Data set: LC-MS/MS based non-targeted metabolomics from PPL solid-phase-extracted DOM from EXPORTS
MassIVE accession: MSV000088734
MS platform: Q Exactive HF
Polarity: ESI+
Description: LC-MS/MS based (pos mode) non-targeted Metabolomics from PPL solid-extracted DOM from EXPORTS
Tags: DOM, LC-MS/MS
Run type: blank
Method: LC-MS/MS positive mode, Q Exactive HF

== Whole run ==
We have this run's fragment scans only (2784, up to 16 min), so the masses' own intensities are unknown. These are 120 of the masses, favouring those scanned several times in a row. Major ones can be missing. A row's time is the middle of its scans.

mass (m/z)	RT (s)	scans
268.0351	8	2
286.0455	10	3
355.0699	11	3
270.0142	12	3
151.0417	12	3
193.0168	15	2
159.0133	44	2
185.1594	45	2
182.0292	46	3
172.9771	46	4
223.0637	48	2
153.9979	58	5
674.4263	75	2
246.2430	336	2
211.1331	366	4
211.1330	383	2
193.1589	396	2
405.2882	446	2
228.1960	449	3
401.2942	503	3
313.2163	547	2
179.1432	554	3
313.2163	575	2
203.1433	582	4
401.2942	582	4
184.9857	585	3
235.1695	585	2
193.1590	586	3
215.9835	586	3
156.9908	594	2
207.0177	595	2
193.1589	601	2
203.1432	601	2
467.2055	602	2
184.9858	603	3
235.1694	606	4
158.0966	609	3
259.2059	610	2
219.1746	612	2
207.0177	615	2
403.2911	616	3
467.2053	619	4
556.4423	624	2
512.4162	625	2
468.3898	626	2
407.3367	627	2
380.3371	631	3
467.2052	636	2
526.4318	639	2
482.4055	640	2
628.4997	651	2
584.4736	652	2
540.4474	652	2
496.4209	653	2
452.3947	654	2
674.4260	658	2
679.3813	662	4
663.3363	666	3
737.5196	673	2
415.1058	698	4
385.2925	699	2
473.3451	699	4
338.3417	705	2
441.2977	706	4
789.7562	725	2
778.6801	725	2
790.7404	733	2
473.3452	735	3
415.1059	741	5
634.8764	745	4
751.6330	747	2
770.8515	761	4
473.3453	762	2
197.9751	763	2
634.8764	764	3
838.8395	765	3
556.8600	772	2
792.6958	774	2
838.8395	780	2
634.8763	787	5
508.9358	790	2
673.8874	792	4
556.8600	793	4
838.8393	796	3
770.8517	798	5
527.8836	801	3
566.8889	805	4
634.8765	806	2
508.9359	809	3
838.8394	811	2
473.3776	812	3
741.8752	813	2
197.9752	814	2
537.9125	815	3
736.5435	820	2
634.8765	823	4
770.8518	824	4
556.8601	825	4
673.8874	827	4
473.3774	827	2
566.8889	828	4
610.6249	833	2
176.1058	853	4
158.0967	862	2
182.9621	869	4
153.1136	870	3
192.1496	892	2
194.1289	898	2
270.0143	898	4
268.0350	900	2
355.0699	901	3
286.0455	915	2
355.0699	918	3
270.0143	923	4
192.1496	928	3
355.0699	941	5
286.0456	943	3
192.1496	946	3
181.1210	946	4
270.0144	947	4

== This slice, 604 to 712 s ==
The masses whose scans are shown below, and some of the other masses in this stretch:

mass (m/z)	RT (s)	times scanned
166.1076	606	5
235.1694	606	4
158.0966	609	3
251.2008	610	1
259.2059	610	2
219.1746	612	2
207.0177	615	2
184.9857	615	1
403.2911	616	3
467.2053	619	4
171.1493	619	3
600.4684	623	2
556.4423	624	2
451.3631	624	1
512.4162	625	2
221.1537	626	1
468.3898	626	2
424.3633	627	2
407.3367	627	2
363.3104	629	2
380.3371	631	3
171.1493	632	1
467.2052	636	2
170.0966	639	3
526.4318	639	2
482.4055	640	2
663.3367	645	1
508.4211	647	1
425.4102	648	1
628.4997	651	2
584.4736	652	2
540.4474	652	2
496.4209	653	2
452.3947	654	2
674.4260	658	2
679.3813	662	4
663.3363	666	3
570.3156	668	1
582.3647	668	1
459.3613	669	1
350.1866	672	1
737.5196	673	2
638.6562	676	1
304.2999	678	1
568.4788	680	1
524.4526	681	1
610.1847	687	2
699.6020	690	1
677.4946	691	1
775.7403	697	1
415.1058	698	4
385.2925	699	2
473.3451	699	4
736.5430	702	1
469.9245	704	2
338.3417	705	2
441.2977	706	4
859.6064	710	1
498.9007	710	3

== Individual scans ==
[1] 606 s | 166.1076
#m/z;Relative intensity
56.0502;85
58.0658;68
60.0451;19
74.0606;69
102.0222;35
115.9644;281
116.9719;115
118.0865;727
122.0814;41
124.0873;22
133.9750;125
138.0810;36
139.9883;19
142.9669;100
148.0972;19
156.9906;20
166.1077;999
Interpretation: Fragments: 122.0814 C4H12NO3+, 118.0865 C5H12NO2+, 74.0606 C3H8NO+, 58.0658 C3H8N+, 56.0502 C3H6N+. Composition C6H16NO4+; not identified further.
Chance of each structure for C6H15NO4 [M+H]+:
2-hydroxy-N,N-bis(2-hydroxyethyl)ethanamine oxide, [O-][N+](CCO)(CCO)CCO 48%
something else 52%

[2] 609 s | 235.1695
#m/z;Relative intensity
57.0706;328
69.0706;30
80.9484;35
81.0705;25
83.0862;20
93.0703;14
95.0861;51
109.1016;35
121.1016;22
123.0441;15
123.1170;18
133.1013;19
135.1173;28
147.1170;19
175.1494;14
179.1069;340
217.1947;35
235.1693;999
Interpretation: Peaks explained: 179.1069 C11H15O2+, 57.0706 C4H9+. Ion C15H23O2+, likely [M+H]+ of C15H22O2; structure open.
Chance of each structure for C15H22O2 [M+H]+:
3,5-Ditert-butyl-4-hydroxybenzaldehyde, CC(C)(C)c1cc(C=O)cc(C(C)(C)C)c1O 22%
3,5-Di-tert-butylsalicylaldehyde, CC(C)(C)c1cc(C=O)c(O)c(C(C)(C)C)c1 13%
3,5-Di-tert-butylbenzoic acid, CC(C)(C)c1cc(C(=O)O)cc(C(C)(C)C)c1 4%
something else 61%

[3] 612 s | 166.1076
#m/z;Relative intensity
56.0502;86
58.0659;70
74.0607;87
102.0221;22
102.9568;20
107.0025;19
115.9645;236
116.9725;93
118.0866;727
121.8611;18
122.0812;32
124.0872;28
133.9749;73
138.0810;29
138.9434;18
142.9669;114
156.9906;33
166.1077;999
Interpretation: Assigned product ions: 118.0866 C5H12NO2+, 74.0607 C3H8NO+, 56.0502 C3H6N+. Composition C6H16NO4+; not identified further.
Chance of each structure for C6H15NO4 [M+H]+:
2-hydroxy-N,N-bis(2-hydroxyethyl)ethanamine oxide, [O-][N+](CCO)(CCO)CCO 48%
something else 52%

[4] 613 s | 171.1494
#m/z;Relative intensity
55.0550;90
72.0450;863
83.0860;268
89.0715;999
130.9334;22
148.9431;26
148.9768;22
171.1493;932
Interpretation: Assigned ions: 89.0715 C3H9N2O+, 83.0860 C6H11+, 72.0450 C3H6NO+, 55.0550 C4H7+. Ion C9H19N2O+, likely [M+H]+ of C9H18N2O; structure open.
Chance of each structure for C9H18N2O [M+H]+:
3-Cyclohexyl-1,1-dimethylurea, CN(C)C(=O)NC1CCCCC1 14%
something else 86%

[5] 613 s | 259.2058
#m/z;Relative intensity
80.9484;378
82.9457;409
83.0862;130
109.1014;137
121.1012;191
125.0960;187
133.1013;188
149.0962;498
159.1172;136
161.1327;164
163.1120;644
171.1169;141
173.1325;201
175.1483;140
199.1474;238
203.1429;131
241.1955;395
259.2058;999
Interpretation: Peaks explained: 241.1955 C18H25+, 173.1325 C13H17+, 163.1120 C11H15O+, 149.0962 C10H13O+. Composition C18H27O+; not identified further.

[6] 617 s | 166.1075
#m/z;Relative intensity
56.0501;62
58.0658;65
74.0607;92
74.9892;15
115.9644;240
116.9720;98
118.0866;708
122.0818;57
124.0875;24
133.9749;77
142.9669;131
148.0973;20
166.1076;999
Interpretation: Fragment formulas: 118.0866 C5H12NO2+, 74.0607 C3H8NO+, 58.0658 C3H8N+. Composition C6H16NO4+; not identified further.
Chance of each structure for C6H15NO4 [M+H]+:
2-hydroxy-N,N-bis(2-hydroxyethyl)ethanamine oxide, [O-][N+](CCO)(CCO)CCO 48%
something else 52%

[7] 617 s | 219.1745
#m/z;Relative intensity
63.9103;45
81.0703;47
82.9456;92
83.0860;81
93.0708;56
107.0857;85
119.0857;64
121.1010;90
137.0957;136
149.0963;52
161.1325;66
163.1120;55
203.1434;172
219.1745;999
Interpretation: Fragment formulas: 203.1434 C14H19O+, 137.0957 C9H13O+, 121.1010 C9H13+, 107.0857 C8H11+. Composition C15H23O+; not identified further.
Chance of each structure for C15H22O [M+H]+:
Nootkatone, C=C(C)C1CCC2=CC(=O)CC(C)C2(C)C1 26%
alpha-Cyperone, C=C(C)C1CCC2(C)CCC(=O)C(C)=C2C1 4%
C=C(C)C1CCC2(C)C=CC(C)(O)C=C2C1 4%
something else 66%

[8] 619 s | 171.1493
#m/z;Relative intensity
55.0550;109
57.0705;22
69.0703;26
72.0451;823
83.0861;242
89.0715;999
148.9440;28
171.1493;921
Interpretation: Assigned product ions: 89.0715 C3H9N2O+, 72.0451 C3H6NO+. Ion C9H19N2O+, likely [M+H]+ of C9H18N2O; structure open.
Chance of each structure for C9H18N2O [M+H]+:
3-Cyclohexyl-1,1-dimethylurea, CN(C)C(=O)NC1CCCCC1 14%
something else 86%

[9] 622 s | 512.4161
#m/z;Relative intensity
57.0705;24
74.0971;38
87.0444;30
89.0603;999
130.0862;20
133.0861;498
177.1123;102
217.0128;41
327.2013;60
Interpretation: Fragment formulas: 177.1123 C8H17O4+, 133.0861 C6H13O3+, 89.0603 C4H9O2+. Ion C26H58NO8+, likely [M+NH4]+ of C26H54O8; structure open. Likely class: Organooxygen compounds.

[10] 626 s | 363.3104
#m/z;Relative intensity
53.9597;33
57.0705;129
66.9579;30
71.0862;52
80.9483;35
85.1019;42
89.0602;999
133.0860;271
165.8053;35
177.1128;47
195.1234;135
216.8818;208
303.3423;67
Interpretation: Peaks explained: 195.1234 C8H19O5+, 71.0862 C5H11+, 57.0705 C4H9+. Ion C20H43O5+, likely [M+H]+ of C20H42O5; structure open. Likely class: Organooxygen compounds.

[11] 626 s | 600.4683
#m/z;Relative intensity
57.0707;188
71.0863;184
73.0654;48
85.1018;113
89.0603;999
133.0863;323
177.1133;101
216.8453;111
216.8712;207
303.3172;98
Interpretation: Fragments: 133.0863 C6H13O3+, 89.0603 C4H9O2+. C30H62O10, seen as [M+NH4]+. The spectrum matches Polidocanol, CCCCCCCCCCCCOCCOCCOCCOCCOCCOCCOCCOCCOCCO (MSI level 2). Chain isomers are possible. (Organooxygen compounds)

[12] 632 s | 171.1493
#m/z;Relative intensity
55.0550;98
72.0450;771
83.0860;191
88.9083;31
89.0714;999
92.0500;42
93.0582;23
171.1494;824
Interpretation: Assigned ions: 89.0714 C3H9N2O+, 83.0860 C6H11+, 72.0450 C3H6NO+. Ion C9H19N2O+, likely [M+H]+ of C9H18N2O; structure open.
Chance of each structure for C9H18N2O [M+H]+:
3-Cyclohexyl-1,1-dimethylurea, CN(C)C(=O)NC1CCCCC1 14%
something else 86%

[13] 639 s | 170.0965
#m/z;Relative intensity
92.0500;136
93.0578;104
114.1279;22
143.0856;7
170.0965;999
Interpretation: Composition C12H12N+; not identified further. Likely class: Benzene and substituted derivatives.

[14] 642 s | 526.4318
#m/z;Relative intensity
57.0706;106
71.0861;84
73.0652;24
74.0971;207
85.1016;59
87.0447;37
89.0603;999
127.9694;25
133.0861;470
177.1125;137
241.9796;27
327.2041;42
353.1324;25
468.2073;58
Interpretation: Assigned product ions: 85.1016 C6H13+, 71.0861 C5H11+, 57.0706 C4H9+. Composition C27H60NO8+; not identified further. Likely class: Organooxygen compounds.

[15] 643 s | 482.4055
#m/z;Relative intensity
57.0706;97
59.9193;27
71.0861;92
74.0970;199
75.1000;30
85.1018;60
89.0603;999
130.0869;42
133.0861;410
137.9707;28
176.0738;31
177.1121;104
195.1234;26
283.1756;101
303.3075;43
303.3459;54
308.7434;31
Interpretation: Peaks explained: 283.1756 C12H27O7+, 71.0861 C5H11+, 57.0706 C4H9+. Ion C25H56NO7+, likely [M+NH4]+ of C25H52O7; structure open. Likely class: Organooxygen compounds.
Chance of each structure for C25H52O7 [M+NH4]+:
CCCCCCCCCCCCCOCCOCCOCCOCCOCCOCCO 21%
CCCCCCCCCCCC(C)OCCOCCOCCOCCOCCOCCO (in silico) 12%
CC(C)CCCCCCCCCCOCCOCCOCCOCCOCCOCCO 3%
something else 64%

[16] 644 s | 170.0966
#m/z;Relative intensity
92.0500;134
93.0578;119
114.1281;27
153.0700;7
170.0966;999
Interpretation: Peaks explained: 153.0700 C12H9+, 92.0500 C6H6N+. Composition C12H12N+; not identified further. Likely class: Benzene and substituted derivatives.

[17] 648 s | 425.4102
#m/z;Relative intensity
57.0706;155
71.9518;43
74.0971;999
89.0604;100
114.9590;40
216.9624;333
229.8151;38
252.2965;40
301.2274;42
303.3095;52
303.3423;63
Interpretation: Formula: undetermined. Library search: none.

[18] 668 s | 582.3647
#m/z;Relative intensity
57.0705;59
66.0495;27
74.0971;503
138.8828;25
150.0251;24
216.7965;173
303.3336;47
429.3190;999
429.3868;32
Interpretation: Formula: undetermined. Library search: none.

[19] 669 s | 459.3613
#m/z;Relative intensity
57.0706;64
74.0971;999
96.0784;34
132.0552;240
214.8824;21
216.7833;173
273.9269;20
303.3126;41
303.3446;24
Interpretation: Candidate ion formulas, none certain: C25H51N2O3S+, score 0.13. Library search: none.

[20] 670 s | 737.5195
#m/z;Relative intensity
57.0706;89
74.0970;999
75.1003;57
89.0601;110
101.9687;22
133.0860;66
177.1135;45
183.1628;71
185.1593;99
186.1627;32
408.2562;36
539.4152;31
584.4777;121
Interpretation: Formula: undetermined. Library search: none.

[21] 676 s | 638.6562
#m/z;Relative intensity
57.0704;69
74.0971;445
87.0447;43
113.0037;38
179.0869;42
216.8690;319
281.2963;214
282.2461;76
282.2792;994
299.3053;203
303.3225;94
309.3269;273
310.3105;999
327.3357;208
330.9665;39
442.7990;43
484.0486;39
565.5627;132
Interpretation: Formula: undetermined. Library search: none.

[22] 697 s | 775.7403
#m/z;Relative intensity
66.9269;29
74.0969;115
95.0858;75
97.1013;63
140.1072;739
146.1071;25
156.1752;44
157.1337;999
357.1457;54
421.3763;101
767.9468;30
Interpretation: Formula: undetermined. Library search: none.

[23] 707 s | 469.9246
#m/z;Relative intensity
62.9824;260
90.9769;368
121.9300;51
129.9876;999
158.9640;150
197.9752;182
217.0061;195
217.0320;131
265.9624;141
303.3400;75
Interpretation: Likely inorganic or metal-containing ion.

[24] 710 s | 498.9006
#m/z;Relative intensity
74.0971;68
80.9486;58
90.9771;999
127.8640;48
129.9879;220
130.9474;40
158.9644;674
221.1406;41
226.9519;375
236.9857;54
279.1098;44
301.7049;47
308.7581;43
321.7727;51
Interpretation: Likely salt cluster ion.

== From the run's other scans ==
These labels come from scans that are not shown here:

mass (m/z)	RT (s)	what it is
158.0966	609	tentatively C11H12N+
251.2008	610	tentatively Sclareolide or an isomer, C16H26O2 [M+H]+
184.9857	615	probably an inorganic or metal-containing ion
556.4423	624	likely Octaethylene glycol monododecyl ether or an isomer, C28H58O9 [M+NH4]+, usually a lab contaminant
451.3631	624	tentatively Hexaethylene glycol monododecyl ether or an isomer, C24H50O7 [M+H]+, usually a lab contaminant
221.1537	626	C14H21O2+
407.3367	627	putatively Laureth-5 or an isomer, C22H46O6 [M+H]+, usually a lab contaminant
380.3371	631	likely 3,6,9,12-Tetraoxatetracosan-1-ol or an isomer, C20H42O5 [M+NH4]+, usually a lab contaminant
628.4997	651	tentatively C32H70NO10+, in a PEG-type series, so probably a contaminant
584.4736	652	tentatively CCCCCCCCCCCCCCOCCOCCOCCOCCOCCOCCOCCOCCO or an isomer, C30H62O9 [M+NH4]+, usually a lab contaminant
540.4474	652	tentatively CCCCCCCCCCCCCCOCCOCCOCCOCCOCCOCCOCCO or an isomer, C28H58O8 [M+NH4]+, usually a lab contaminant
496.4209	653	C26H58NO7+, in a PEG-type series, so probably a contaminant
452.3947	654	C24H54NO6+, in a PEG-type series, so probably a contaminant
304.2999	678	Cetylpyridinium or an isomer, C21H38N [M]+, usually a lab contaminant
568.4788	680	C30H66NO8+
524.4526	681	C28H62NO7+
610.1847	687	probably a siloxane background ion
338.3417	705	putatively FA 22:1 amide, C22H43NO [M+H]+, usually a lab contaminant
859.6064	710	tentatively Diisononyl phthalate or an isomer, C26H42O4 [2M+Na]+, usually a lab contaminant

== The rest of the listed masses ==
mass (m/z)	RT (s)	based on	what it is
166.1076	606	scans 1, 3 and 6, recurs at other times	C6H16NO4+ (perhaps background, or a peak's tail)
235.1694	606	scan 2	probably C15H22O2 [M+H]+
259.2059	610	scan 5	C18H27O+
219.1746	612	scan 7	C15H23O+
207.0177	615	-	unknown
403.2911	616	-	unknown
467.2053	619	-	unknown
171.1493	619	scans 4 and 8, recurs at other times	probably C9H18N2O [M+H]+ (perhaps background, or a peak's tail)
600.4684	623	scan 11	putatively Polidocanol or an isomer, C30H62O10 [M+NH4]+, usually a lab contaminant
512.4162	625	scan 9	probably C26H54O8 [M+NH4]+, in a PEG-type series, so probably a contaminant
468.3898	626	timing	probably [M+NH4]+ of the molecule that gives 451.3631 (tentatively Hexaethylene glycol monododecyl ether or an isomer), usually a lab contaminant
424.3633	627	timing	probably [M+NH4]+ of the molecule that gives 407.3367 (putatively Laureth-5 or an isomer), usually a lab contaminant
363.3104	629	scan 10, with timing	probably [M+H]+ of the molecule that gives 380.3371 (likely 3,6,9,12-Tetraoxatetracosan-1-ol or an isomer), usually a lab contaminant
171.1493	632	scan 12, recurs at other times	probably C9H18N2O [M+H]+ (perhaps background, or a peak's tail)
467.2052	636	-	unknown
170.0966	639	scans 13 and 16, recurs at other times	C12H12N+ (perhaps background, or a peak's tail)
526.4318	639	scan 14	C27H60NO8+, in a PEG-type series, so probably a contaminant
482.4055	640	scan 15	probably C25H52O7 [M+NH4]+, in a PEG-type series, so probably a contaminant
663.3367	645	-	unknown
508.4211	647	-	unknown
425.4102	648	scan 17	unknown
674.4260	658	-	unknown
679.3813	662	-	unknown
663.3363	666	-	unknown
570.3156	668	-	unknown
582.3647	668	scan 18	unknown
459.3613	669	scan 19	unknown
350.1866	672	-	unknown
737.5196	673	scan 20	unknown
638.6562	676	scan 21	unknown
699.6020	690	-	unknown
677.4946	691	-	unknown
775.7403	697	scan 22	unknown
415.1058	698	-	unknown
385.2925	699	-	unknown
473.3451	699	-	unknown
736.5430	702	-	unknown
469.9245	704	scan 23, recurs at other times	probably an inorganic or metal-containing ion (perhaps background, or a peak's tail)
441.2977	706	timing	probably [M+Na]+ of the molecule that gives 859.6064 (tentatively Diisononyl phthalate or an isomer), usually a lab contaminant
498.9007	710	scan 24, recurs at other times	probably a salt cluster ion (perhaps background, or a peak's tail)

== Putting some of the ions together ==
- At 624 s, 2 masses probably come from one molecule, tentatively Hexaethylene glycol monododecyl ether or an isomer (C24H50O7), usually a lab contaminant: 451.3631 [M+H]+ and 468.3898 [M+NH4]+.
- At 627 s, 2 masses probably come from one molecule, putatively Laureth-5 or an isomer (C22H46O6), usually a lab contaminant: 407.3367 [M+H]+ and 424.3633 [M+NH4]+.
- At 631 s, 2 masses probably come from one molecule, likely 3,6,9,12-Tetraoxatetracosan-1-ol or an isomer (C20H42O5), usually a lab contaminant: 380.3371 [M+NH4]+ and 363.3104 [M+H]+.
- At 710 s, 2 masses probably come from one molecule, tentatively Diisononyl phthalate or an isomer (C26H42O4), usually a lab contaminant: 859.6064 [2M+Na]+ and 441.2977 [M+Na]+.